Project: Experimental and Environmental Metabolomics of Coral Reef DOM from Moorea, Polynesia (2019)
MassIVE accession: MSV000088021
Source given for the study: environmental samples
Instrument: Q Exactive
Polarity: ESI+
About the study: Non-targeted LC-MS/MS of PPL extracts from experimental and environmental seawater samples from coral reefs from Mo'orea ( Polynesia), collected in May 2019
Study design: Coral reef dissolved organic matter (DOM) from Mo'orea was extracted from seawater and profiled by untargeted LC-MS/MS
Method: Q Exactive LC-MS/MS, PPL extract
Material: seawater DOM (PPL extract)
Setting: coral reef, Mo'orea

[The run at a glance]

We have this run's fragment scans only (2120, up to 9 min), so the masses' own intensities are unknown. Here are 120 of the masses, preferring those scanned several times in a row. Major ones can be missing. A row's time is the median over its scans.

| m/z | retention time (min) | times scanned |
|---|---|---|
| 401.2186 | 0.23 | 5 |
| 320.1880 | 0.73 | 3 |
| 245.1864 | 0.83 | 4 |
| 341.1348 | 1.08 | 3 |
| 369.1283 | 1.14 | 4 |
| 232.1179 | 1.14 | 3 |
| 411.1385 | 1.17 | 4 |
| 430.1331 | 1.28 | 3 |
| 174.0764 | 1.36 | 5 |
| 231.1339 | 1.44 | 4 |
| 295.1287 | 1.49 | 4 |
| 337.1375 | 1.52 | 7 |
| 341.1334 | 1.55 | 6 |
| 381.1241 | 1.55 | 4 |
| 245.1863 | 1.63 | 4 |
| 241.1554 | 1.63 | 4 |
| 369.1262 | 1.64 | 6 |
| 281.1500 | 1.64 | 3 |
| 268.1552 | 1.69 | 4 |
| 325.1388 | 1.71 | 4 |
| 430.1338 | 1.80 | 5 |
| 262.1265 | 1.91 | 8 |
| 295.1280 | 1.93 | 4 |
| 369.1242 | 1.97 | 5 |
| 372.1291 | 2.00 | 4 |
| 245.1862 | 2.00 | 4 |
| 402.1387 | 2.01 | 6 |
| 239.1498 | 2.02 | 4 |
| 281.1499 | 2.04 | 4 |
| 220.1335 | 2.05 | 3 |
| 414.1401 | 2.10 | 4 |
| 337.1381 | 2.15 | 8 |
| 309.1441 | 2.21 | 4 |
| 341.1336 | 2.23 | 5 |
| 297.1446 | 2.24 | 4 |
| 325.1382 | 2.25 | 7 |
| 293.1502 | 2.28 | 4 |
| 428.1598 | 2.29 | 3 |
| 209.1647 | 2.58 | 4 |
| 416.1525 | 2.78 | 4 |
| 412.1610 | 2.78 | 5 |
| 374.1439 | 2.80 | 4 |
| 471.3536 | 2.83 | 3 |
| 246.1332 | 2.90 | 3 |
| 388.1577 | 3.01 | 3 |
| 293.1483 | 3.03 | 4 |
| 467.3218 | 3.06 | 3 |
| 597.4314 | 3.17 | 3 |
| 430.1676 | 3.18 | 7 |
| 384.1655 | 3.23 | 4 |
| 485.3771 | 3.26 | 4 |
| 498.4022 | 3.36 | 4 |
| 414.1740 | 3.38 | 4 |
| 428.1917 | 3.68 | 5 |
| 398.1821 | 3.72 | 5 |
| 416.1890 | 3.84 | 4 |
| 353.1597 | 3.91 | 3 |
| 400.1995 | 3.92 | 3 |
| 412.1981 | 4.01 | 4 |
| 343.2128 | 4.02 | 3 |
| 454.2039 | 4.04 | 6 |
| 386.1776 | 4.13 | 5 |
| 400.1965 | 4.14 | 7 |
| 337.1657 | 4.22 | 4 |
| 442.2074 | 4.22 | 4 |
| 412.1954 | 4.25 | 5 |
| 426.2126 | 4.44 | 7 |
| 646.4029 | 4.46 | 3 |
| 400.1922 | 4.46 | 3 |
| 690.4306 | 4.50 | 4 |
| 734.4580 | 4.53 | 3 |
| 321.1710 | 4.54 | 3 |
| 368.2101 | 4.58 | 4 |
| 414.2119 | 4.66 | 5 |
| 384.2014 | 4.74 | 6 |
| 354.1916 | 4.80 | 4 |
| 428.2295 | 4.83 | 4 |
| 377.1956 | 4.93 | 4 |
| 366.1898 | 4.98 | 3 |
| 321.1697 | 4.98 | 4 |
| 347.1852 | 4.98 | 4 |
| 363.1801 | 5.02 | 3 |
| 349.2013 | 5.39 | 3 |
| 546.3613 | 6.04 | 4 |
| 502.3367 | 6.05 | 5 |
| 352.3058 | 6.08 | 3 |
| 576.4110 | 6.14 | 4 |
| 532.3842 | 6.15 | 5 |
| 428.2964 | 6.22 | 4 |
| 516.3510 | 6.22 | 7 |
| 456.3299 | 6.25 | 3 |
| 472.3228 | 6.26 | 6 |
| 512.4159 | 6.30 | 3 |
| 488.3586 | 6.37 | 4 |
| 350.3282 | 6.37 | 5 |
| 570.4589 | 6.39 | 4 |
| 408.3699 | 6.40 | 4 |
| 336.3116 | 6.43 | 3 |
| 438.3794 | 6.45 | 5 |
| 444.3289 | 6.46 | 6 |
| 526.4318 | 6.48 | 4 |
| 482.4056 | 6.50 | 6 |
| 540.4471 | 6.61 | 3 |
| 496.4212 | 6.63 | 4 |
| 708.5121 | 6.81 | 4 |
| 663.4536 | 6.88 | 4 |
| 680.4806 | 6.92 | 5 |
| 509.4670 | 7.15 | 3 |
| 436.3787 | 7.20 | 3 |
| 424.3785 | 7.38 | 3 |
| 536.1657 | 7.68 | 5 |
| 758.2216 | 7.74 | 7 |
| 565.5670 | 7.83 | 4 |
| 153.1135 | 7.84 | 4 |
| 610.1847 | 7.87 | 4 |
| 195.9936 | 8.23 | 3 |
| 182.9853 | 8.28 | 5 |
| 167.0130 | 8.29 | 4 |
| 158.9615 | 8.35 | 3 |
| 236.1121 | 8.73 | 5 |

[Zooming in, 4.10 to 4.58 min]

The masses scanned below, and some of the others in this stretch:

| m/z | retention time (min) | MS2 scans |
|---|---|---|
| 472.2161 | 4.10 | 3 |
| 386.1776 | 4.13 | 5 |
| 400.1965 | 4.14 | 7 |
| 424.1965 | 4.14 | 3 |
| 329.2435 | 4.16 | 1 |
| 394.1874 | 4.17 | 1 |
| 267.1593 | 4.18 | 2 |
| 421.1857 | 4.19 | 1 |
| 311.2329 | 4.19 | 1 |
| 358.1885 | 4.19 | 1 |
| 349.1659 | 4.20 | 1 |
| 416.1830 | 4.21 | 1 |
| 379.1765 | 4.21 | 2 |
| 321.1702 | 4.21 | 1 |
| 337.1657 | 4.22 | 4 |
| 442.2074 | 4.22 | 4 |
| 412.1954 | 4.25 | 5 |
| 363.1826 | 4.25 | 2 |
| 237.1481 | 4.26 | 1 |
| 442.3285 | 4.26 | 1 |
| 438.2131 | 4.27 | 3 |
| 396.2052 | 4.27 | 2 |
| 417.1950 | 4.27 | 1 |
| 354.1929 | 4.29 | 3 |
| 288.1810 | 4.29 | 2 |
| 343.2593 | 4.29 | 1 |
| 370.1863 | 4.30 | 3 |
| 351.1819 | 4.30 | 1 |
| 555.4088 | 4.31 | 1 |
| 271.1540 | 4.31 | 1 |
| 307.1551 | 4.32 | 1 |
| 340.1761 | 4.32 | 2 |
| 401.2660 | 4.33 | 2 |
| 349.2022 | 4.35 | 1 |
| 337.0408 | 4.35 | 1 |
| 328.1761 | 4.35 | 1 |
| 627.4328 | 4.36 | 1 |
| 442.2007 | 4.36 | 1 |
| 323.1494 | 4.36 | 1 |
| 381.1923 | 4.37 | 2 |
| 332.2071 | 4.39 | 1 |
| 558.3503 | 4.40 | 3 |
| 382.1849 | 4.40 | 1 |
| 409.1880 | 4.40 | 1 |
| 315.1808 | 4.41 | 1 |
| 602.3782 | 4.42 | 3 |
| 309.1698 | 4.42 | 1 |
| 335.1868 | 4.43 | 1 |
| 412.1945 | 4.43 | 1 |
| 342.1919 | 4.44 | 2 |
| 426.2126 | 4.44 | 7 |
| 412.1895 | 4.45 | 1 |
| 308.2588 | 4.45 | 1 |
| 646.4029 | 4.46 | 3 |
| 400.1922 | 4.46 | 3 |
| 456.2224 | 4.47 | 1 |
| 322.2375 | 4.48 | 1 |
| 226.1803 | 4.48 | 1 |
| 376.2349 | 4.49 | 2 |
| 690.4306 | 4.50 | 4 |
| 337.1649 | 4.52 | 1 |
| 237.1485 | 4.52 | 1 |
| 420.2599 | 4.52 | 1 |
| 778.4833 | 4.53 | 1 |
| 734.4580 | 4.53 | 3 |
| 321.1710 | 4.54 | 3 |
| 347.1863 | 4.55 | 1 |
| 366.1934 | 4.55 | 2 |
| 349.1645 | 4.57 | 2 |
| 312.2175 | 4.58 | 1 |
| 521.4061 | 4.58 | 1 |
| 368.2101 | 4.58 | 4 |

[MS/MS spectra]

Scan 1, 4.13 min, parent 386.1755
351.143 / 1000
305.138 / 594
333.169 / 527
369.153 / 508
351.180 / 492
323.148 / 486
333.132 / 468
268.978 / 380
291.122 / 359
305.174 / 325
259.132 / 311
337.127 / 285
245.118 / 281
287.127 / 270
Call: Probably not a sample metabolite as such: calcium adduct ion, CaC18H33NO3Cl+.

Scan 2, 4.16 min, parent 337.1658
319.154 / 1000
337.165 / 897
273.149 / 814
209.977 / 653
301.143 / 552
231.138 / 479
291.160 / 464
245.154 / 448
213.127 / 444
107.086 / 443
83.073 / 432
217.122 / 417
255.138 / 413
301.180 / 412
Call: Ion C18H25O6+, likely [M+H]+ of C18H24O6; structure open.
Peak assignments: 107.086: C8H11+; 213.127: C15H17O+; 217.122: C14H17O2+; 231.138: C15H19O2+; 245.154: C16H21O2+; 255.138: C17H19O2+; 273.149: C17H21O3+; 291.160: C17H23O4+; 301.143: C18H21O4+; 319.154: C18H23O5+; 337.165: C18H25O6+ precursor

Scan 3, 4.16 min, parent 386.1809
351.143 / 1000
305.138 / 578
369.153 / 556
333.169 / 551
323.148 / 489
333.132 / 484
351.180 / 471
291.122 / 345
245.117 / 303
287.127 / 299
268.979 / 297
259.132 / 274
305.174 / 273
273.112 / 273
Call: Ion C18H28NO8+, likely [M+NH4]+ of C18H24O8; structure open.
Peak assignments: 245.117: C15H17O3+; 259.132: C16H19O3+; 273.112: C16H17O4+; 287.127: C17H19O4+; 291.122: C16H19O5+; 305.138: C17H21O5+; 323.148: C17H23O6+; 333.132: C18H21O6+; 351.143: C18H23O7+; 369.153: C18H25O8+

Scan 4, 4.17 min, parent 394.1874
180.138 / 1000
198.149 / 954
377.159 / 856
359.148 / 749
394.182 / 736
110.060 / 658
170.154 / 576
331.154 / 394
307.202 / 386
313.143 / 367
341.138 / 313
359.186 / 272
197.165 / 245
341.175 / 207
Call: Ranked ion formulas (unconfirmed): C20H28NO7+ 0.72; C18H30ClN3NaO3+ 0.12. Under C20H28NO7+: assigned product ions: 377.159 C20H25O7+, 359.148 C20H23O6+, 341.138 C20H21O5+, 331.154 C19H23O5+, 313.143 C19H21O4+, 198.149 C11H20NO2+, 180.138 C11H18NO+, 170.154 C10H20NO+. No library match.

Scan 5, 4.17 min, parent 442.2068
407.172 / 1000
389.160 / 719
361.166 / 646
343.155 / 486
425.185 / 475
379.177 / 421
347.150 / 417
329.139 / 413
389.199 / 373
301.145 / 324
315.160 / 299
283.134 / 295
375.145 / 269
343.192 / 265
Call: Ion C21H32NO9+, likely [M+NH4]+ of C21H28O9; structure open.
Peak assignments: 283.134: C18H19O3+; 301.145: C18H21O4+; 315.160: C19H23O4+; 329.139: C19H21O5+; 343.155: C20H23O5+; 347.150: C19H23O6+; 361.166: C20H25O6+; 375.145: C20H23O7+; 379.177: C20H27O7+; 389.160: C21H25O7+; 407.172: C21H27O8+

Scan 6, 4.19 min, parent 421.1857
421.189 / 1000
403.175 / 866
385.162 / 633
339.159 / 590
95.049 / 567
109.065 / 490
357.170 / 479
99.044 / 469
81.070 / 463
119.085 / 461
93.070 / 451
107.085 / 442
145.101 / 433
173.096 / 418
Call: Ion formula C22H29O8+; adduct and structure open.
Peak assignments: 81.070: C6H9+; 93.070: C7H9+; 95.049: C6H7O+; 99.044: C5H7O2+; 107.085: C8H11+; 109.065: C7H9O+; 119.085: C9H11+; 145.101: C11H13+; 173.096: C12H13O+; 339.159: C21H23O4+; 357.170: C21H25O5+; 403.175: C22H27O7+; 421.189: C22H29O8+ precursor

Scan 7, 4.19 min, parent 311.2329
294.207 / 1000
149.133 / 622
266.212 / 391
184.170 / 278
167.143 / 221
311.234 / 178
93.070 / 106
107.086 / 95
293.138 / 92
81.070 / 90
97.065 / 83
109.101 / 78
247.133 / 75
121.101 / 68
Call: Tentative composition C17H31N2O3+.
Peak assignments: 81.070: C6H9+; 93.070: C7H9+; 97.065: C6H9O+; 107.086: C8H11+; 109.101: C8H13+; 121.101: C9H13+; 149.133: C11H17+; 167.143: C11H19O+; 184.170: C11H22NO+; 266.212: C16H28NO2+; 294.207: C17H28NO3+; 311.234: C17H31N2O3+ precursor

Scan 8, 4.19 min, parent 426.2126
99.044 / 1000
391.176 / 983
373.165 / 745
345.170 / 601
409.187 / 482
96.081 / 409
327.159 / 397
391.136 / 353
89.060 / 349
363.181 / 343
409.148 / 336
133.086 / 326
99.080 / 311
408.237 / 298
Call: Ion formula C21H32NO8+; adduct and structure open.
Peak assignments: 89.060: C4H9O2+; 99.044: C5H7O2+; 99.080: C6H11O+; 133.086: C6H13O3+; 327.159: C20H23O4+; 345.170: C20H25O5+; 363.181: C20H27O6+; 373.165: C21H25O6+; 391.176: C21H27O7+; 409.187: C21H29O8+

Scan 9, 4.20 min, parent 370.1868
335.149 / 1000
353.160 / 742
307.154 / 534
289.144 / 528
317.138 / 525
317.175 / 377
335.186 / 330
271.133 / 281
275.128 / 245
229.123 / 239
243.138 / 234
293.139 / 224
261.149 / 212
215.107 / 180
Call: Ion C18H28NO7+, likely [M+NH4]+ of C18H24O7; structure open.
Peak assignments: 229.123: C15H17O2+; 243.138: C16H19O2+; 261.149: C16H21O3+; 271.133: C17H19O3+; 275.128: C16H19O4+; 289.144: C17H21O4+; 293.139: C16H21O5+; 307.154: C17H23O5+; 317.138: C18H21O5+; 335.149: C18H23O6+; 353.160: C18H25O7+

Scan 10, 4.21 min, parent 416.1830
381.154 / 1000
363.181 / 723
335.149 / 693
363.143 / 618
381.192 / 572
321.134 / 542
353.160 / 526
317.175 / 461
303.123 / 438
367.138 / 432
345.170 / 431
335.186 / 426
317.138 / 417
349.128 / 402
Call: No confident formula. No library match.

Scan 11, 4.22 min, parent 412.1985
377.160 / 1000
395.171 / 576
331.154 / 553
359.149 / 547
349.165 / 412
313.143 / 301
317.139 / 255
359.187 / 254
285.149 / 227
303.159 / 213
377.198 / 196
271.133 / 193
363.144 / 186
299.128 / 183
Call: Ion C20H30NO8+, likely [M+NH4]+ of C20H26O8; structure open.
Peak assignments: 271.133: C17H19O3+; 285.149: C18H21O3+; 299.128: C18H19O4+; 303.159: C18H23O4+; 313.143: C19H21O4+; 317.139: C18H21O5+; 331.154: C19H23O5+; 349.165: C19H25O6+; 359.149: C20H23O6+; 363.144: C19H23O7+; 377.160: C20H25O7+; 395.171: C20H27O8+

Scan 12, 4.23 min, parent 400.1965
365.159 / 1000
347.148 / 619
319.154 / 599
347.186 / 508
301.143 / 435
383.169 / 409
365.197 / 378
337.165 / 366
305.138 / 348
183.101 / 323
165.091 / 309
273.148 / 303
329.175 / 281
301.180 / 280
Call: Ion formula C19H30NO8+; adduct and structure open.
Peak assignments: 165.091: C10H13O2+; 183.101: C10H15O3+; 273.148: C17H21O3+; 301.143: C18H21O4+; 305.138: C17H21O5+; 319.154: C18H23O5+; 337.165: C18H25O6+; 347.148: C19H23O6+; 365.159: C19H25O7+; 383.169: C19H27O8+

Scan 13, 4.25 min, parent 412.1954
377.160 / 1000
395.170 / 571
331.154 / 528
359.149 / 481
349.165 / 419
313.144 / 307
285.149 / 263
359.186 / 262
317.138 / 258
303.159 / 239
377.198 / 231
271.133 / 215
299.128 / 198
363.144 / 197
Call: Ion C20H30NO8+, likely [M+NH4]+ of C20H26O8; structure open.
Peak assignments: 271.133: C17H19O3+; 285.149: C18H21O3+; 299.128: C18H19O4+; 303.159: C18H23O4+; 313.144: C19H21O4+; 317.138: C18H21O5+; 331.154: C19H23O5+; 349.165: C19H25O6+; 359.149: C20H23O6+; 363.144: C19H23O7+; 377.160: C20H25O7+; 395.170: C20H27O8+

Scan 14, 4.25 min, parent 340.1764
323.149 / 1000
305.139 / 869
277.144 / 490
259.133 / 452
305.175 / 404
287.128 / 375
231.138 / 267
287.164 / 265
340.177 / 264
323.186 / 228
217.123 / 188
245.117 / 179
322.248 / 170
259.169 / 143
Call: Ion C17H26NO6+, likely [M+NH4]+ of C17H22O6; structure open.
Peak assignments: 217.123: C14H17O2+; 231.138: C15H19O2+; 245.117: C15H17O3+; 259.133: C16H19O3+; 277.144: C16H21O4+; 287.128: C17H19O4+; 305.139: C17H21O5+; 323.149: C17H23O6+; 340.177: C17H26NO6+ precursor

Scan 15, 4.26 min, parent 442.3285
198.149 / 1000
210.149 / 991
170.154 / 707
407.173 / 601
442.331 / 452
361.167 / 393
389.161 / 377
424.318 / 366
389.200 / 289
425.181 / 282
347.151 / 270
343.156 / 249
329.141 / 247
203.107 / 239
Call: Ion C23H44N3O5+, likely [M+H]+ of C23H43N3O5; structure open.
Peak assignments: 170.154: C10H20NO+; 198.149: C11H20NO2+; 203.107: C13H15O2+; 210.149: C12H20NO2+; 424.318: C23H42N3O4+; 442.331: C23H44N3O5+ precursor

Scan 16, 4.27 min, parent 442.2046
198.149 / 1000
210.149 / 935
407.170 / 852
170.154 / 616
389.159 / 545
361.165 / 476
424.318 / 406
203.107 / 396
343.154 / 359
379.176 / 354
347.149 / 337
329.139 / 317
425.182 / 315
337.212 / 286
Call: Ion formula C21H32NO9+; adduct and structure open.
Peak assignments: 170.154: C10H20NO+; 198.149: C11H20NO2+; 203.107: C13H15O2+; 210.149: C12H20NO2+; 329.139: C19H21O5+; 343.154: C20H23O5+; 347.149: C19H23O6+; 361.165: C20H25O6+; 379.176: C20H27O7+; 389.159: C21H25O7+; 407.170: C21H27O8+; 425.182: C21H29O9+

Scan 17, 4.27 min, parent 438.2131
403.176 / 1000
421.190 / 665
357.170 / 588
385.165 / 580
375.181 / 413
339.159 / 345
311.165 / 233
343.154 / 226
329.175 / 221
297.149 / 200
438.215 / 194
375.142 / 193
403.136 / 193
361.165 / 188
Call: Ion C22H32NO8+, likely [M+NH4]+ of C22H28O8; structure open.
Peak assignments: 297.149: C19H21O3+; 311.165: C20H23O3+; 329.175: C20H25O4+; 339.159: C21H23O4+; 343.154: C20H23O5+; 357.170: C21H25O5+; 361.165: C20H25O6+; 375.142: C20H23O7+; 375.181: C21H27O6+; 385.165: C22H25O6+; 403.176: C22H27O7+; 438.215: C22H32NO8+ precursor

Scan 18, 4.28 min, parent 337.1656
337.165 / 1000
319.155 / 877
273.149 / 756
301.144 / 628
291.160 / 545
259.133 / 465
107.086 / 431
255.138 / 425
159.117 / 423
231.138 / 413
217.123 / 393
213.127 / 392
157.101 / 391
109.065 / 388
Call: Ion C18H25O6+, likely [M+H]+ of C18H24O6; structure open.
Peak assignments: 107.086: C8H11+; 109.065: C7H9O+; 157.101: C12H13+; 159.117: C12H15+; 213.127: C15H17O+; 217.123: C14H17O2+; 231.138: C15H19O2+; 255.138: C17H19O2+; 259.133: C16H19O3+; 273.149: C17H21O3+; 291.160: C17H23O4+; 301.144: C18H21O4+; 319.155: C18H23O5+; 337.165: C18H25O6+ precursor

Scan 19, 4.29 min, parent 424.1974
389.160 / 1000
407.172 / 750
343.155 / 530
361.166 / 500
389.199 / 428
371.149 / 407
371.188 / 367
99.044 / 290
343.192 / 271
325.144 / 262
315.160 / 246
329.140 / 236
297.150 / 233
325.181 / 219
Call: Ion C21H30NO8+, likely [M+NH4]+ of C21H26O8; structure open.
Peak assignments: 99.044: C5H7O2+; 297.150: C19H21O3+; 315.160: C19H23O4+; 325.144: C20H21O4+; 329.140: C19H21O5+; 343.155: C20H23O5+; 361.166: C20H25O6+; 371.149: C21H23O6+; 389.160: C21H25O7+; 407.172: C21H27O8+

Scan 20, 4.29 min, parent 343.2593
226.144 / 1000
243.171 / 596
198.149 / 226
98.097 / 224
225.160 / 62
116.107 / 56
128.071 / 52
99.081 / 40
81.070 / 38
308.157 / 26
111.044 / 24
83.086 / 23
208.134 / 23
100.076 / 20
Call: Tentative composition C18H35N2O4+.
Peak assignments: 98.097: C6H12N+; 116.107: C6H14NO+; 128.071: C6H10NO2+; 198.149: C11H20NO2+; 225.160: C12H21N2O2+; 226.144: C12H20NO3+; 243.171: C12H23N2O3+

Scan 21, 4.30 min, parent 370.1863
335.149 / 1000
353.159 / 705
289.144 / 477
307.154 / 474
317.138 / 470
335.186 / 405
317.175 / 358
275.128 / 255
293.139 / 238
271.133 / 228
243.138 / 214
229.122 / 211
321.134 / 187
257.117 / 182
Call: Ion C18H28NO7+, likely [M+NH4]+ of C18H24O7; structure open.
Peak assignments: 229.122: C15H17O2+; 243.138: C16H19O2+; 257.117: C16H17O3+; 271.133: C17H19O3+; 275.128: C16H19O4+; 289.144: C17H21O4+; 293.139: C16H21O5+; 307.154: C17H23O5+; 317.138: C18H21O5+; 321.134: C17H21O6+; 335.149: C18H23O6+; 353.159: C18H25O7+

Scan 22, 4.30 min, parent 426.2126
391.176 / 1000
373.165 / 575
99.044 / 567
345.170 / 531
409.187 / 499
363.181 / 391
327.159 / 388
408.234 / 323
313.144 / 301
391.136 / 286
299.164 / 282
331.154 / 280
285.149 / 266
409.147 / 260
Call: Ion C21H32NO8+, likely [M+NH4]+ of C21H28O8; structure open.
Peak assignments: 99.044: C5H7O2+; 285.149: C18H21O3+; 299.164: C19H23O3+; 313.144: C19H21O4+; 327.159: C20H23O4+; 331.154: C19H23O5+; 345.170: C20H25O5+; 363.181: C20H27O6+; 373.165: C21H25O6+; 391.176: C21H27O7+; 409.187: C21H29O8+

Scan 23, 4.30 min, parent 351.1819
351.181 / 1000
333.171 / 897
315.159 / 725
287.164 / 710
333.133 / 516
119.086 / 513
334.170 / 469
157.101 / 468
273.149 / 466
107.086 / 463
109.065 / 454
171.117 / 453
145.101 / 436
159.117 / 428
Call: Ion C19H27O6+, likely [M+H]+ of C19H26O6; structure open.
Peak assignments: 107.086: C8H11+; 109.065: C7H9O+; 119.086: C9H11+; 145.101: C11H13+; 157.101: C12H13+; 159.117: C12H15+; 171.117: C13H15+; 273.149: C17H21O3+; 287.164: C18H23O3+; 315.159: C19H23O4+; 333.171: C19H25O5+; 351.181: C19H27O6+ precursor

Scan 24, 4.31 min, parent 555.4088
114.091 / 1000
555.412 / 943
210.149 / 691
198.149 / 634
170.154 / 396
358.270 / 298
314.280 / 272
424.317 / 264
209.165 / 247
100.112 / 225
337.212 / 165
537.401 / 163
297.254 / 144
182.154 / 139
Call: Ion C29H55N4O6+, likely [M+H]+ of C29H54N4O6; structure open. Likely class: Fatty Acyls.
Peak assignments: 100.112: C6H14N+; 114.091: C6H12NO+; 170.154: C10H20NO+; 182.154: C11H20NO+; 198.149: C11H20NO2+; 209.165: C12H21N2O+; 210.149: C12H20NO2+; 297.254: C17H33N2O2+; 314.280: C17H36N3O2+; 337.212: C18H29N2O4+; 358.270: C18H36N3O4+; 424.317: C23H42N3O4+; 537.401: C29H53N4O5+; 555.412: C29H55N4O6+ precursor

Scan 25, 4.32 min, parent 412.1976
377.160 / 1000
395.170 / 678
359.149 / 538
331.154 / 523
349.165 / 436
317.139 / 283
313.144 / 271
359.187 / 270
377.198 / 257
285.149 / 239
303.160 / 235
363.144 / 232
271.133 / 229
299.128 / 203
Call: Ion C20H30NO8+, likely [M+NH4]+ of C20H26O8; structure open.
Peak assignments: 271.133: C17H19O3+; 285.149: C18H21O3+; 299.128: C18H19O4+; 303.160: C18H23O4+; 313.144: C19H21O4+; 317.139: C18H21O5+; 331.154: C19H23O5+; 349.165: C19H25O6+; 359.149: C20H23O6+; 363.144: C19H23O7+; 377.160: C20H25O7+; 395.170: C20H27O8+

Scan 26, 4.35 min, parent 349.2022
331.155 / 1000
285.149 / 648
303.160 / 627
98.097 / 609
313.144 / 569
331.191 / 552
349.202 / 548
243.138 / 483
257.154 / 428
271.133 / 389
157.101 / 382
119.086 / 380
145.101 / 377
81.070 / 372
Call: Ion C20H29O5+, likely [M+H]+ of C20H28O5; structure open.
Peak assignments: 81.070: C6H9+; 119.086: C9H11+; 145.101: C11H13+; 157.101: C12H13+; 243.138: C16H19O2+; 257.154: C17H21O2+; 271.133: C17H19O3+; 285.149: C18H21O3+; 303.160: C18H23O4+; 331.191: C20H27O4+; 349.202: C20H29O5+ precursor

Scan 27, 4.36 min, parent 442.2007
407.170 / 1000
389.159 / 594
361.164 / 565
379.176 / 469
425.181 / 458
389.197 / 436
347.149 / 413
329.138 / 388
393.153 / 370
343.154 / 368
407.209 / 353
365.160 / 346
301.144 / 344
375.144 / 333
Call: No confident formula. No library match.

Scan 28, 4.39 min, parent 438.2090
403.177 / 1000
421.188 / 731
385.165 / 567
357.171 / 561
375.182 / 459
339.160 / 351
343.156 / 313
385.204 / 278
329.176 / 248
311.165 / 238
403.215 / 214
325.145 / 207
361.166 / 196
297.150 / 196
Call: No confident formula. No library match.

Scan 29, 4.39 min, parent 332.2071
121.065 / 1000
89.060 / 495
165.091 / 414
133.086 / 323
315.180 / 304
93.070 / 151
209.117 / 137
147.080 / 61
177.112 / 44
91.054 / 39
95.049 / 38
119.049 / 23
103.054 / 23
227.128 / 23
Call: [M+NH4]+ of C16H26O6, probably 2-[2-[2-[2-(2-phenoxyethoxy)ethoxy]ethoxy]ethoxy]ethanol, OCCOCCOCCOCCOCCOc1ccccc1. Likely class: Phenol ethers.
Peak assignments: 89.060: C4H9O2+ (piece *CCOCCO); 93.070: C7H9+; 121.065: C8H9O+ (piece *CCOc1ccccc1); 133.086: C6H13O3+ (piece *CCOCCOCCO); 147.080: C10H11O+; 165.091: C10H13O2+ (piece *CCOCCOc1ccccc1); 177.112: C8H17O4+ (piece *CCOCCOCCOCCO); 315.180: C16H27O6+
Ranked candidates for C16H26O6 [M+NH4]+: 76% 2-[2-[2-[2-(2-phenoxyethoxy)ethoxy]ethoxy]ethoxy]ethanol, OCCOCCOCCOCCOCCOc1ccccc1; 24% none of these

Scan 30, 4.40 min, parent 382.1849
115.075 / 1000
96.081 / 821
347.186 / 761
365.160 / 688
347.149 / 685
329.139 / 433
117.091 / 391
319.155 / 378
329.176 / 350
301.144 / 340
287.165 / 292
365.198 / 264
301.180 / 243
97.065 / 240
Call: Ion formula C19H28NO7+; adduct and structure open.
Peak assignments: 97.065: C6H9O+; 115.075: C6H11O2+; 117.091: C6H13O2+; 287.165: C18H23O3+; 301.144: C18H21O4+; 319.155: C18H23O5+; 329.139: C19H21O5+; 347.149: C19H23O6+; 365.160: C19H25O7+

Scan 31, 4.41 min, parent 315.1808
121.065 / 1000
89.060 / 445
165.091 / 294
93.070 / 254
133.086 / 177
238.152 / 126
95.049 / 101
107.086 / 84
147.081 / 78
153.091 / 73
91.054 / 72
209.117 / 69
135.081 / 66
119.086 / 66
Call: Comes out with scan 29, and the two masses fit one molecule, C16H26O6, as [M+NH4]+ there and [M+H]+ here. Tentatively 2-[2-[2-[2-(2-phenoxyethoxy)ethoxy]ethoxy]ethoxy]ethanol, OCCOCCOCCOCCOCCOc1ccccc1 or a related isomer (C16H26O6, [M+H]+).
Peak assignments: 89.060: C4H9O2+; 91.054: C7H7+; 93.070: C7H9+; 95.049: C6H7O+; 107.086: C8H11+; 119.086: C9H11+; 121.065: C8H9O+; 133.086: C6H13O3+; 135.081: C9H11O+; 147.081: C10H11O+; 153.091: C9H13O2+; 165.091: C10H13O2+; 209.117: C12H17O3+
Ranked candidates for C16H26O6 [M+H]+: 37% 2-[2-[2-[2-(2-phenoxyethoxy)ethoxy]ethoxy]ethoxy]ethanol, OCCOCCOCCOCCOCCOc1ccccc1; 3% 2,5,8,11,14,17-hexaoxabicyclo[16.4.0]docosa-19,21-diene, C1=CC2OCCOCCOCCOCCOCCOC2C=C1; 60% none of these

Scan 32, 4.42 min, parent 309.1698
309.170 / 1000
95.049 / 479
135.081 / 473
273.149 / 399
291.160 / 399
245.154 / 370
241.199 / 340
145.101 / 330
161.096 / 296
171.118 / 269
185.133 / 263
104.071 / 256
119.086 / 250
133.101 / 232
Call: Ion C17H25O5+, likely [M+H]+ of C17H24O5; structure open.
Peak assignments: 95.049: C6H7O+; 119.086: C9H11+; 133.101: C10H13+; 135.081: C9H11O+; 145.101: C11H13+; 161.096: C11H13O+; 171.118: C13H15+; 185.133: C14H17+; 245.154: C16H21O2+; 273.149: C17H21O3+; 291.160: C17H23O4+; 309.170: C17H25O5+ precursor

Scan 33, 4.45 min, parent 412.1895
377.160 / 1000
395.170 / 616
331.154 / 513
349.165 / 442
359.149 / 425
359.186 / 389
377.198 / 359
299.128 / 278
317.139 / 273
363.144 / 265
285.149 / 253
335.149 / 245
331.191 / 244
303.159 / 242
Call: No confident formula. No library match.

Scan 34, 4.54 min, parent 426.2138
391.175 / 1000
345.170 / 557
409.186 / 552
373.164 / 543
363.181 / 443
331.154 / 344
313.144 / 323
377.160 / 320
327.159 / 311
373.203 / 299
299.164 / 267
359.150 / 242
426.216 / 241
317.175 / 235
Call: Ion C21H32NO8+, likely [M+NH4]+ of C21H28O8; structure open.
Peak assignments: 299.164: C19H23O3+; 313.144: C19H21O4+; 317.175: C19H25O4+; 327.159: C20H23O4+; 331.154: C19H23O5+; 345.170: C20H25O5+; 359.150: C20H23O6+; 363.181: C20H27O6+; 373.164: C21H25O6+; 377.160: C20H25O7+; 391.175: C21H27O7+; 409.186: C21H29O8+; 426.216: C21H32NO8+ precursor

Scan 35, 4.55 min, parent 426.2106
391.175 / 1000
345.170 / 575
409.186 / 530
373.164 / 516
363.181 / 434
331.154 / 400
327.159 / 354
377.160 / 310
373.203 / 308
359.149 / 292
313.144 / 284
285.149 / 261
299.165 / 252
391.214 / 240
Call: Ion C21H32NO8+, likely [M+NH4]+ of C21H28O8; structure open.
Peak assignments: 285.149: C18H21O3+; 299.165: C19H23O3+; 313.144: C19H21O4+; 327.159: C20H23O4+; 331.154: C19H23O5+; 345.170: C20H25O5+; 359.149: C20H23O6+; 363.181: C20H27O6+; 373.164: C21H25O6+; 377.160: C20H25O7+; 391.175: C21H27O7+; 409.186: C21H29O8+

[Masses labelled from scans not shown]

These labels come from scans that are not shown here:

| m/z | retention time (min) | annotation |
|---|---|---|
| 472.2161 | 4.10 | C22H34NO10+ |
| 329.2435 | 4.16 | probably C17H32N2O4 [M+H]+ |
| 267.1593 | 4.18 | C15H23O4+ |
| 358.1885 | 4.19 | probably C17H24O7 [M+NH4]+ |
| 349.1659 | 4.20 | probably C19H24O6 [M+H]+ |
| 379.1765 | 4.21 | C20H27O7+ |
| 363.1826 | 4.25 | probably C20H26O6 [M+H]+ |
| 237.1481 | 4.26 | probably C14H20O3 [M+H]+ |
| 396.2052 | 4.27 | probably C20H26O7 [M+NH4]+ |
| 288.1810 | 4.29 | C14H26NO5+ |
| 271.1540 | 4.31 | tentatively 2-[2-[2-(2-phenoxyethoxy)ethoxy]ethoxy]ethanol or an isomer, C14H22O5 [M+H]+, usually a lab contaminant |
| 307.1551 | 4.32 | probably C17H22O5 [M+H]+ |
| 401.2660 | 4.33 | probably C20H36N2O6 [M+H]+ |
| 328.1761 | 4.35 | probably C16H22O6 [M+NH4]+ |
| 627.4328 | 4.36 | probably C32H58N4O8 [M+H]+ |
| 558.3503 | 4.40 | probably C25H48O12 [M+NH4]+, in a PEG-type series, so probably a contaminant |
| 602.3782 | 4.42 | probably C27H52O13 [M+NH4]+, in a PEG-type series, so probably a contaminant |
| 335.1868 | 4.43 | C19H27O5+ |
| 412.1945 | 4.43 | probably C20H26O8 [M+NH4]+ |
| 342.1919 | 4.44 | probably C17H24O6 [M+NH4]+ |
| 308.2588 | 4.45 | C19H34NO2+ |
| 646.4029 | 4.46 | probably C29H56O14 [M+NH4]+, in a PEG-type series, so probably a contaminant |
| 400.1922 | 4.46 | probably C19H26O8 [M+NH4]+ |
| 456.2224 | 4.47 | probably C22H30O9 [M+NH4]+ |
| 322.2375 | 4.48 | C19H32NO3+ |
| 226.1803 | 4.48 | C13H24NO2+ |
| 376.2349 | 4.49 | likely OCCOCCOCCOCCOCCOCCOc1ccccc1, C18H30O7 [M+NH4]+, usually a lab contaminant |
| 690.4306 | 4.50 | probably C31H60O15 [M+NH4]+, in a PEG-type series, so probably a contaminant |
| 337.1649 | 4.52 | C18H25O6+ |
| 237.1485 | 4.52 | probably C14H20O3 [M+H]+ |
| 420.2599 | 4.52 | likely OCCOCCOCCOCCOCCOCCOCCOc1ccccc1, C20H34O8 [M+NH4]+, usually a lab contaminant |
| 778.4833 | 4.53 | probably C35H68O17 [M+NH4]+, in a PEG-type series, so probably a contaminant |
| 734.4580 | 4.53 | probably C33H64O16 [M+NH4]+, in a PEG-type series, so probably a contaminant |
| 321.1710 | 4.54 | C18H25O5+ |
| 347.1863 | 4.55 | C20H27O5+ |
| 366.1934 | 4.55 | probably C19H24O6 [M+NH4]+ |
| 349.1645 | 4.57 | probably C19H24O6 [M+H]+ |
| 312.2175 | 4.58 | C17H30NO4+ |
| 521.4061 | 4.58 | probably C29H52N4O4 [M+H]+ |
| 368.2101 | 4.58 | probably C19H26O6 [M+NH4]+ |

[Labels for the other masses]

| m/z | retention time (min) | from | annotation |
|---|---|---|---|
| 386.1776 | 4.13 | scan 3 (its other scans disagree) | probably C18H24O8 [M+NH4]+ |
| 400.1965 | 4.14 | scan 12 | C19H30NO8+ |
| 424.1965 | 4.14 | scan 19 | probably C21H26O8 [M+NH4]+ |
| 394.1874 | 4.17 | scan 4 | unknown |
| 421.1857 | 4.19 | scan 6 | C22H29O8+ |
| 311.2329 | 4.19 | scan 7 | tentatively C17H31N2O3+ |
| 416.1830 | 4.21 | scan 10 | unknown |
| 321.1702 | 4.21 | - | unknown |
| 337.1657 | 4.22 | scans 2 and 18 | probably C18H24O6 [M+H]+ |
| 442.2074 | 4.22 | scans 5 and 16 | probably C21H28O9 [M+NH4]+ |
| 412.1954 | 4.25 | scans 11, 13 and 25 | probably C20H26O8 [M+NH4]+ |
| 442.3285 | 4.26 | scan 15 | probably C23H43N3O5 [M+H]+ |
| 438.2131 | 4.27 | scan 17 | probably C22H28O8 [M+NH4]+ |
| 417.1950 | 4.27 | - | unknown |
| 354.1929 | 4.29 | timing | probably [M+NH4]+ of the molecule that gives 337.1657 (C18H24O6) |
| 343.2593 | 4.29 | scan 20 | tentatively C18H35N2O4+ |
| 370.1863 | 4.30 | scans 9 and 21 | probably C18H24O7 [M+NH4]+ |
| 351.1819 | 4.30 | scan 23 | probably C19H26O6 [M+H]+ |
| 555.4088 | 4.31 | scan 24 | probably C29H54N4O6 [M+H]+ |
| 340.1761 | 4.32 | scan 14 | probably C17H22O6 [M+NH4]+ |
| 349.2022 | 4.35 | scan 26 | probably C20H28O5 [M+H]+ |
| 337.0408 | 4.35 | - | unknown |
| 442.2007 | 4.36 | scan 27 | unknown |
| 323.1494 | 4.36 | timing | probably [M+H]+ of the molecule that gives 340.1761 (C17H22O6) |
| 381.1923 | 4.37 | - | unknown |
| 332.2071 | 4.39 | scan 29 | likely 2-[2-[2-[2-(2-phenoxyethoxy)ethoxy]ethoxy]ethoxy]ethanol, C16H26O6 [M+NH4]+, usually a lab contaminant |
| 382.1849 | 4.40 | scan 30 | C19H28NO7+ |
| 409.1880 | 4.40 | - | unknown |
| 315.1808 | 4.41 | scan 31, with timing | probably [M+H]+ of the molecule that gives 332.2071 (C16H26O6), usually a lab contaminant |
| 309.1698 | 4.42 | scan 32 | probably C17H24O5 [M+H]+ |
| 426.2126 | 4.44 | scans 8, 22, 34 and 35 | probably C21H28O8 [M+NH4]+ |
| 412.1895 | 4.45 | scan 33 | unknown |

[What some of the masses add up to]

- At 4.22 min, 2 masses probably come from one molecule, C18H24O6: 337.1657 [M+H]+ and 354.1929 [M+NH4]+.
- At 4.32 min, 2 masses probably come from one molecule, C17H22O6: 340.1761 [M+NH4]+ and 323.1494 [M+H]+.
- At 4.39 min, 2 masses probably come from one molecule, likely 2-[2-[2-[2-(2-phenoxyethoxy)ethoxy]ethoxy]ethoxy]ethanol (C16H26O6), usually a lab contaminant: 332.2071 [M+NH4]+ and 315.1808 [M+H]+.